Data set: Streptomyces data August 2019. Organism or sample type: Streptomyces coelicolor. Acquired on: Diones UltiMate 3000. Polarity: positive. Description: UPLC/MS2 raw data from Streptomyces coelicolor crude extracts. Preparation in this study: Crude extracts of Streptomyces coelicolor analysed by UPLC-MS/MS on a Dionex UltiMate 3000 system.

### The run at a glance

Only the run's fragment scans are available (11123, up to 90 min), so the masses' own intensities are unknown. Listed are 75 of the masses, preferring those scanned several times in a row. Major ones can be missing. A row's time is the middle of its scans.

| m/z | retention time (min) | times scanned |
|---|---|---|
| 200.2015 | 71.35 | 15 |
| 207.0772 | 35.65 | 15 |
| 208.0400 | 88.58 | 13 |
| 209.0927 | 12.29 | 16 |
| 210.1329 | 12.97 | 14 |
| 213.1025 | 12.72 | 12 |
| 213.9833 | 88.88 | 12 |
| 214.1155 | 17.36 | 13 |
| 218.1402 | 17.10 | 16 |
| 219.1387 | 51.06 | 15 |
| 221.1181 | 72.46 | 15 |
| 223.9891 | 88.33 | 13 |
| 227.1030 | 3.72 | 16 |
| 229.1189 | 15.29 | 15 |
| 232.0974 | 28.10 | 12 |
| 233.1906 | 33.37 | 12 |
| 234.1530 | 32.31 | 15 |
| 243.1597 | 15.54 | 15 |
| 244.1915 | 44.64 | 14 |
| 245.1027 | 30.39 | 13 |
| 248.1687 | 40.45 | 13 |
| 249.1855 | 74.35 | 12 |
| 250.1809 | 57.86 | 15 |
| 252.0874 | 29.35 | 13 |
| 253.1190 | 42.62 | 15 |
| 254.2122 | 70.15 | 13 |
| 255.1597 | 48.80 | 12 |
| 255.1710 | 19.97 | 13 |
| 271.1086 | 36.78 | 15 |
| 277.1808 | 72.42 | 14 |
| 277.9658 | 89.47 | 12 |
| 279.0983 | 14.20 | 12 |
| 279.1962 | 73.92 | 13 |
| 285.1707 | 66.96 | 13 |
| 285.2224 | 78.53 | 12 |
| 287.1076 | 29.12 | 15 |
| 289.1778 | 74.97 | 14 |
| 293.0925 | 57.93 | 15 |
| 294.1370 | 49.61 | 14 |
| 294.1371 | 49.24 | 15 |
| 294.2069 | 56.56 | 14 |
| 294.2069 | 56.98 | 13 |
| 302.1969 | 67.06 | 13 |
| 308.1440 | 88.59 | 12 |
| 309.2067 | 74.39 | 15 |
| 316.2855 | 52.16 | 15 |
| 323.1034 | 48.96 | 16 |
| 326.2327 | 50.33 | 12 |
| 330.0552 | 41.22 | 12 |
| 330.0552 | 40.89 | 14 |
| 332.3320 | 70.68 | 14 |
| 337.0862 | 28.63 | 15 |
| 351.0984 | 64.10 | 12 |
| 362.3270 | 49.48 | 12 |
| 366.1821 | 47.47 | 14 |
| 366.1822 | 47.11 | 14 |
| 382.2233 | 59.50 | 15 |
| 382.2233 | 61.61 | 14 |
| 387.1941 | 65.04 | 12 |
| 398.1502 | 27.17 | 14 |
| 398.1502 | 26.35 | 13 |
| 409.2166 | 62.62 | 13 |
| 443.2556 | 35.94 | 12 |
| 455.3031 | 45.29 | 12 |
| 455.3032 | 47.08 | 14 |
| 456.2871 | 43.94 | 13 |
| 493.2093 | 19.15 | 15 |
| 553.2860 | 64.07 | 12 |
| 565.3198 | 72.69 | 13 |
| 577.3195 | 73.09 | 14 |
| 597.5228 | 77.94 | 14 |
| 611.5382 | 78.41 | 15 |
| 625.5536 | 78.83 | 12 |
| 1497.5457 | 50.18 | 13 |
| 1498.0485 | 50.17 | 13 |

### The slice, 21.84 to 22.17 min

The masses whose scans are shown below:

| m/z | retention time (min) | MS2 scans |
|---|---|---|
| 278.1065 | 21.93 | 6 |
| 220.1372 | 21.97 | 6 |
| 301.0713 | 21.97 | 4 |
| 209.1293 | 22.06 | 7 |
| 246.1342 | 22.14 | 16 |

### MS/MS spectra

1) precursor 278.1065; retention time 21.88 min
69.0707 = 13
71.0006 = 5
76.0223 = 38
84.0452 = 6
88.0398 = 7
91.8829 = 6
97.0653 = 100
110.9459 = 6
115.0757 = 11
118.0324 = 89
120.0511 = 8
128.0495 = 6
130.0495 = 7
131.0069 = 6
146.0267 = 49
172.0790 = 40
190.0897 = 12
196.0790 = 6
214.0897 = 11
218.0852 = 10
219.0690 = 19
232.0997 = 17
Ion C11H20NO5S+, likely [M+H]+ of C11H19NO5S; structure open. Estimated probability 0.98. Likely class: Carboxylic acids and derivatives.
Structure candidates for C11H19NO5S [M+H]+, most likely first:
  6-(2-acetamido-2-carboxyethyl)sulfanylhexanoic acid, CC(=O)NC(CSCCCCCC(=O)O)C(=O)O, p=12%
  CCCC(CC(=O)O)SCC(NC(C)=O)C(=O)O (in silico), p=12%
  other, p=76%
Peaks:
  232.0997 = C10H18NO3S+ (loss of CH2O2)
  219.0690 = C9H15O4S+ (loss of C2H5NO)
  218.0852 = C9H16NO3S+ (loss of C2H4O2)
  214.0897 = C10H16NO2S+ (loss of CH2O2 + H2O)
  196.0790 = C10H14NOS+
  190.0897 = C8H16NO2S+ (loss of C3H4O3)
  172.0790 = C8H14NOS+
  146.0267 = C5H8NO2S+
  130.0495 = C5H8NO3+
  128.0495 = C9H6N+
  118.0324 = C4H8NOS+
  115.0757 = C6H11O2+
  97.0653 = C6H9O+
  88.0398 = C3H6NO2+
  84.0452 = C4H6NO+
  76.0223 = C2H6NS+
  69.0707 = C5H9+

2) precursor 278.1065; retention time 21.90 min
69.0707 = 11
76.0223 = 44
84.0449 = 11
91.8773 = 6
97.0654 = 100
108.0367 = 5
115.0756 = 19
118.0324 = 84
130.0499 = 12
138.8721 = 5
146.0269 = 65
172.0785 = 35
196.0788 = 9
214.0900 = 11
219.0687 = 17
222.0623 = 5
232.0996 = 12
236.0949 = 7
Ion C11H20NO5S+, likely [M+H]+ of C11H19NO5S; structure open. Estimated probability 0.98. Likely class: Carboxylic acids and derivatives.
Structure candidates for C11H19NO5S [M+H]+, most likely first:
  6-(2-acetamido-2-carboxyethyl)sulfanylhexanoic acid, CC(=O)NC(CSCCCCCC(=O)O)C(=O)O, p=12%
  CCCC(CC(=O)O)SCC(NC(C)=O)C(=O)O (in silico), p=12%
  other, p=76%
Peaks:
  236.0949 = C9H18NO4S+ (loss of C2H2O)
  232.0996 = C10H18NO3S+ (loss of CH2O2)
  219.0687 = C9H15O4S+ (loss of C2H5NO)
  214.0900 = C10H16NO2S+ (loss of CH2O2 + H2O)
  196.0788 = C10H14NOS+
  172.0785 = C8H14NOS+
  146.0269 = C5H8NO2S+
  130.0499 = C5H8NO3+
  118.0324 = C4H8NOS+
  115.0756 = C6H11O2+
  97.0654 = C6H9O+
  84.0449 = C4H6NO+
  76.0223 = C2H6NS+
  69.0707 = C5H9+

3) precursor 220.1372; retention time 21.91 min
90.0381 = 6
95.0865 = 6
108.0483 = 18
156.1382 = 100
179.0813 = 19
Ion C10H22NO2S+, likely [M+H]+ of C10H21NO2S; structure open. A better scan would help confirm this. Estimated probability 0.90.
Peaks:
  156.1382 = C9H18NO+ (loss of CH4OS)
  108.0483 = C3H10NOS+
  95.0865 = C7H11+
  90.0381 = C3H8NS+

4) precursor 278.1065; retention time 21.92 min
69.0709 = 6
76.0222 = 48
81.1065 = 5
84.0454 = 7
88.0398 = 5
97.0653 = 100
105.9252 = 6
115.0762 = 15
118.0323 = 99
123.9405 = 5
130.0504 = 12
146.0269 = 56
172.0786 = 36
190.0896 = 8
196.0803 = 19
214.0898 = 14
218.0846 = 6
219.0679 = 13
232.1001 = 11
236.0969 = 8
Ion C11H20NO5S+, likely [M+H]+ of C11H19NO5S; structure open. Estimated probability 0.99. Likely class: Carboxylic acids and derivatives.
Structure candidates for C11H19NO5S [M+H]+, most likely first:
  6-(2-acetamido-2-carboxyethyl)sulfanylhexanoic acid, CC(=O)NC(CSCCCCCC(=O)O)C(=O)O, p=12%
  CCCC(CC(=O)O)SCC(NC(C)=O)C(=O)O (in silico), p=12%
  other, p=76%
Peaks:
  232.1001 = C10H18NO3S+ (loss of CH2O2)
  219.0679 = C9H15O4S+ (loss of C2H5NO)
  218.0846 = C9H16NO3S+ (loss of C2H4O2)
  214.0898 = C10H16NO2S+ (loss of CH2O2 + H2O)
  196.0803 = C10H14NOS+
  190.0896 = C8H16NO2S+ (loss of C3H4O3)
  172.0786 = C8H14NOS+
  146.0269 = C5H8NO2S+
  130.0504 = C5H8NO3+
  118.0323 = C4H8NOS+
  115.0762 = C6H11O2+
  97.0653 = C6H9O+
  88.0398 = C3H6NO2+
  84.0454 = C4H6NO+
  76.0222 = C2H6NS+
  69.0709 = C5H9+

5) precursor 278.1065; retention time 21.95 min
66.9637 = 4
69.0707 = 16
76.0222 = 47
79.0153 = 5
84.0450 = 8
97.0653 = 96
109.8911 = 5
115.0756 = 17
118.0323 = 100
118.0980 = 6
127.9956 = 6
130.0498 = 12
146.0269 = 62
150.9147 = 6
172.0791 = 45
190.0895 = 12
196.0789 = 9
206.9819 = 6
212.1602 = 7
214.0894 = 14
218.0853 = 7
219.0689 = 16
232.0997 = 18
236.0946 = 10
Ion C11H20NO5S+, likely [M+H]+ of C11H19NO5S; structure open. Estimated probability 0.98. Likely class: Carboxylic acids and derivatives.
Structure candidates for C11H19NO5S [M+H]+, most likely first:
  6-(2-acetamido-2-carboxyethyl)sulfanylhexanoic acid, CC(=O)NC(CSCCCCCC(=O)O)C(=O)O, p=12%
  CCCC(CC(=O)O)SCC(NC(C)=O)C(=O)O (in silico), p=12%
  other, p=76%
Peaks:
  236.0946 = C9H18NO4S+ (loss of C2H2O)
  232.0997 = C10H18NO3S+ (loss of CH2O2)
  219.0689 = C9H15O4S+ (loss of C2H5NO)
  218.0853 = C9H16NO3S+ (loss of C2H4O2)
  214.0894 = C10H16NO2S+ (loss of CH2O2 + H2O)
  196.0789 = C10H14NOS+
  190.0895 = C8H16NO2S+ (loss of C3H4O3)
  172.0791 = C8H14NOS+
  146.0269 = C5H8NO2S+
  130.0498 = C5H8NO3+
  118.0323 = C4H8NOS+
  115.0756 = C6H11O2+
  97.0653 = C6H9O+
  84.0450 = C4H6NO+
  76.0222 = C2H6NS+
  69.0707 = C5H9+

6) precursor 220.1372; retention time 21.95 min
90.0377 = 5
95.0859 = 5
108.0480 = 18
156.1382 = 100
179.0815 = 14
Ion C10H22NO2S+, likely [M+H]+ of C10H21NO2S; structure open. Estimated probability 0.80.
Peaks:
  156.1382 = C9H18NO+ (loss of CH4OS)
  108.0480 = C3H10NOS+
  95.0859 = C7H11+
  90.0377 = C3H8NS+

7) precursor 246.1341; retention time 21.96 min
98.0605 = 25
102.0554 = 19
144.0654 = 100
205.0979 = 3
Ion C11H20NO5+, likely [M+H]+ of C11H19NO5; structure open. Estimated probability 0.99. Likely class: Carboxylic acids and derivatives.
Peaks:
  144.0654 = C6H10NO3+
  102.0554 = C4H8NO2+
  98.0605 = C5H8NO+

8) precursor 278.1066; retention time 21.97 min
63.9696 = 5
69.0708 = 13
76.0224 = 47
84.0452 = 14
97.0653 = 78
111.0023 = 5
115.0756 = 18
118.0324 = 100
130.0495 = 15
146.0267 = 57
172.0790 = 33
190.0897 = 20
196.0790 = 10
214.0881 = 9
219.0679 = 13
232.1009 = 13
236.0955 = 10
Ion C11H20NO5S+, likely [M+H]+ of C11H19NO5S; structure open. Estimated probability 0.99. Likely class: Carboxylic acids and derivatives.
Structure candidates for C11H19NO5S [M+H]+, most likely first:
  6-(2-acetamido-2-carboxyethyl)sulfanylhexanoic acid, CC(=O)NC(CSCCCCCC(=O)O)C(=O)O, p=12%
  CCCC(CC(=O)O)SCC(NC(C)=O)C(=O)O (in silico), p=12%
  other, p=76%
Peaks:
  236.0955 = C9H18NO4S+ (loss of C2H2O)
  232.1009 = C10H18NO3S+ (loss of CH2O2)
  219.0679 = C9H15O4S+ (loss of C2H5NO)
  196.0790 = C10H14NOS+
  190.0897 = C8H16NO2S+ (loss of C3H4O3)
  172.0790 = C8H14NOS+
  146.0267 = C5H8NO2S+
  130.0495 = C5H8NO3+
  118.0324 = C4H8NOS+
  115.0756 = C6H11O2+
  97.0653 = C6H9O+
  84.0452 = C4H6NO+
  76.0224 = C2H6NS+
  69.0708 = C5H9+

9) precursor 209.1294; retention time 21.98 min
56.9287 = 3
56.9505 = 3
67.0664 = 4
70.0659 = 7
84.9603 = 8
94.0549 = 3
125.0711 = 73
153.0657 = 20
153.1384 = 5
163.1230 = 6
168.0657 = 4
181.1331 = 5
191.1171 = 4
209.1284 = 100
Ion formula C11H17N2O2+; adduct and structure open. Estimated probability 0.97.
Peaks:
  209.1284 = C11H17N2O2+ precursor
  181.1331 = C10H17N2O+ (loss of CO)
  163.1230 = C10H15N2+ (loss of CH2O2)
  153.1384 = C9H17N2+ (loss of C2O2)
  153.0657 = C7H9N2O2+ (loss of C4H8)
  125.0711 = C6H9N2O+ (loss of C5H8O)
  70.0659 = C4H8N+

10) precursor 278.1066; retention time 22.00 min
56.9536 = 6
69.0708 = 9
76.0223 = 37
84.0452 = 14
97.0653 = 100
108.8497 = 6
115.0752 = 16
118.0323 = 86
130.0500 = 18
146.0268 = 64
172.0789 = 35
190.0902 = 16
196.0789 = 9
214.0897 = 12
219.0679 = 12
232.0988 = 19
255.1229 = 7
Ion C11H20NO5S+, likely [M+H]+ of C11H19NO5S; structure open. Estimated probability 0.98. Likely class: Carboxylic acids and derivatives.
Structure candidates for C11H19NO5S [M+H]+, most likely first:
  6-(2-acetamido-2-carboxyethyl)sulfanylhexanoic acid, CC(=O)NC(CSCCCCCC(=O)O)C(=O)O, p=12%
  CCCC(CC(=O)O)SCC(NC(C)=O)C(=O)O (in silico), p=12%
  other, p=76%
Peaks:
  219.0679 = C9H15O4S+ (loss of C2H5NO)
  214.0897 = C10H16NO2S+ (loss of CH2O2 + H2O)
  196.0789 = C10H14NOS+
  190.0902 = C8H16NO2S+ (loss of C3H4O3)
  172.0789 = C8H14NOS+
  146.0268 = C5H8NO2S+
  130.0500 = C5H8NO3+
  118.0323 = C4H8NOS+
  115.0752 = C6H11O2+
  97.0653 = C6H9O+
  84.0452 = C4H6NO+
  76.0223 = C2H6NS+
  69.0708 = C5H9+

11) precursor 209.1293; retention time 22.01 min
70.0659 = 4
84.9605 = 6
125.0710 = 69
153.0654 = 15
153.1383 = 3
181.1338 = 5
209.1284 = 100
Ion formula C11H17N2O2+; adduct and structure open. Estimated probability 0.97.
Peaks:
  209.1284 = C11H17N2O2+ precursor
  181.1338 = C10H17N2O+ (loss of CO)
  153.1383 = C9H17N2+ (loss of C2O2)
  153.0654 = C7H9N2O2+ (loss of C4H8)
  125.0710 = C6H9N2O+ (loss of C5H8O)
  70.0659 = C4H8N+

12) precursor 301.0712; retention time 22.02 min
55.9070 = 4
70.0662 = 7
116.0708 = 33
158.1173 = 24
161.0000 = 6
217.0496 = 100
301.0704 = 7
Tentative composition C16H13O6+. Estimated probability 0.88.
Peaks:
  301.0704 = C16H13O6+ precursor
  217.0496 = C12H9O4+ (loss of C4H4O2)

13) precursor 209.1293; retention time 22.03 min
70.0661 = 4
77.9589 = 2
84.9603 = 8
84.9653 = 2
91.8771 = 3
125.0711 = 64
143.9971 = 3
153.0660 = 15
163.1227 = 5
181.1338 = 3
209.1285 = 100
Ion formula C11H17N2O2+; adduct and structure open. Estimated probability 0.97.
Peaks:
  209.1285 = C11H17N2O2+ precursor
  181.1338 = C10H17N2O+ (loss of CO)
  163.1227 = C10H15N2+ (loss of CH2O2)
  153.0660 = C7H9N2O2+ (loss of C4H8)
  125.0711 = C6H9N2O+ (loss of C5H8O)
  70.0661 = C4H8N+

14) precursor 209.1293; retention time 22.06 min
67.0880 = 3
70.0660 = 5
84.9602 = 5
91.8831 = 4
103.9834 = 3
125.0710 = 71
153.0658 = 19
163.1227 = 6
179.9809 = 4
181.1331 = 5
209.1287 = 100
Ion formula C11H17N2O2+; adduct and structure open. Estimated probability 0.97.
Peaks:
  209.1287 = C11H17N2O2+ precursor
  181.1331 = C10H17N2O+ (loss of CO)
  163.1227 = C10H15N2+ (loss of CH2O2)
  153.0658 = C7H9N2O2+ (loss of C4H8)
  125.0710 = C6H9N2O+ (loss of C5H8O)
  70.0660 = C4H8N+

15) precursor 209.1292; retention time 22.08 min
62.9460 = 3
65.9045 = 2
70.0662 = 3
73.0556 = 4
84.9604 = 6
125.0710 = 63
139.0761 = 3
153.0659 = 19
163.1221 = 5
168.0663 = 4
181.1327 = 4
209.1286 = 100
Tentative composition C11H17N2O2+. This spectrum alone may not be enough to confirm it. Estimated probability 0.84.
Peaks:
  209.1286 = C11H17N2O2+ precursor
  153.0659 = C7H9N2O2+ (loss of C4H8)
  139.0761 = C8H11O2+ (loss of C3H6N2)
  125.0710 = C6H9N2O+ (loss of C5H8O)

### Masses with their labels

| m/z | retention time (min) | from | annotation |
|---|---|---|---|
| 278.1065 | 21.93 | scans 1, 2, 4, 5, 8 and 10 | probably C11H19NO5S [M+H]+ |
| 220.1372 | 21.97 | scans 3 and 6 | probably C10H21NO2S [M+H]+ |
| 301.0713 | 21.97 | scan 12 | tentatively C16H13O6+ |
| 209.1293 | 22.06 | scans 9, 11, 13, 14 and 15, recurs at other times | C11H17N2O2+ (perhaps background, or a peak's tail) |
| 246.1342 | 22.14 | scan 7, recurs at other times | probably C11H19NO5 [M+H]+ (perhaps background, or a peak's tail) |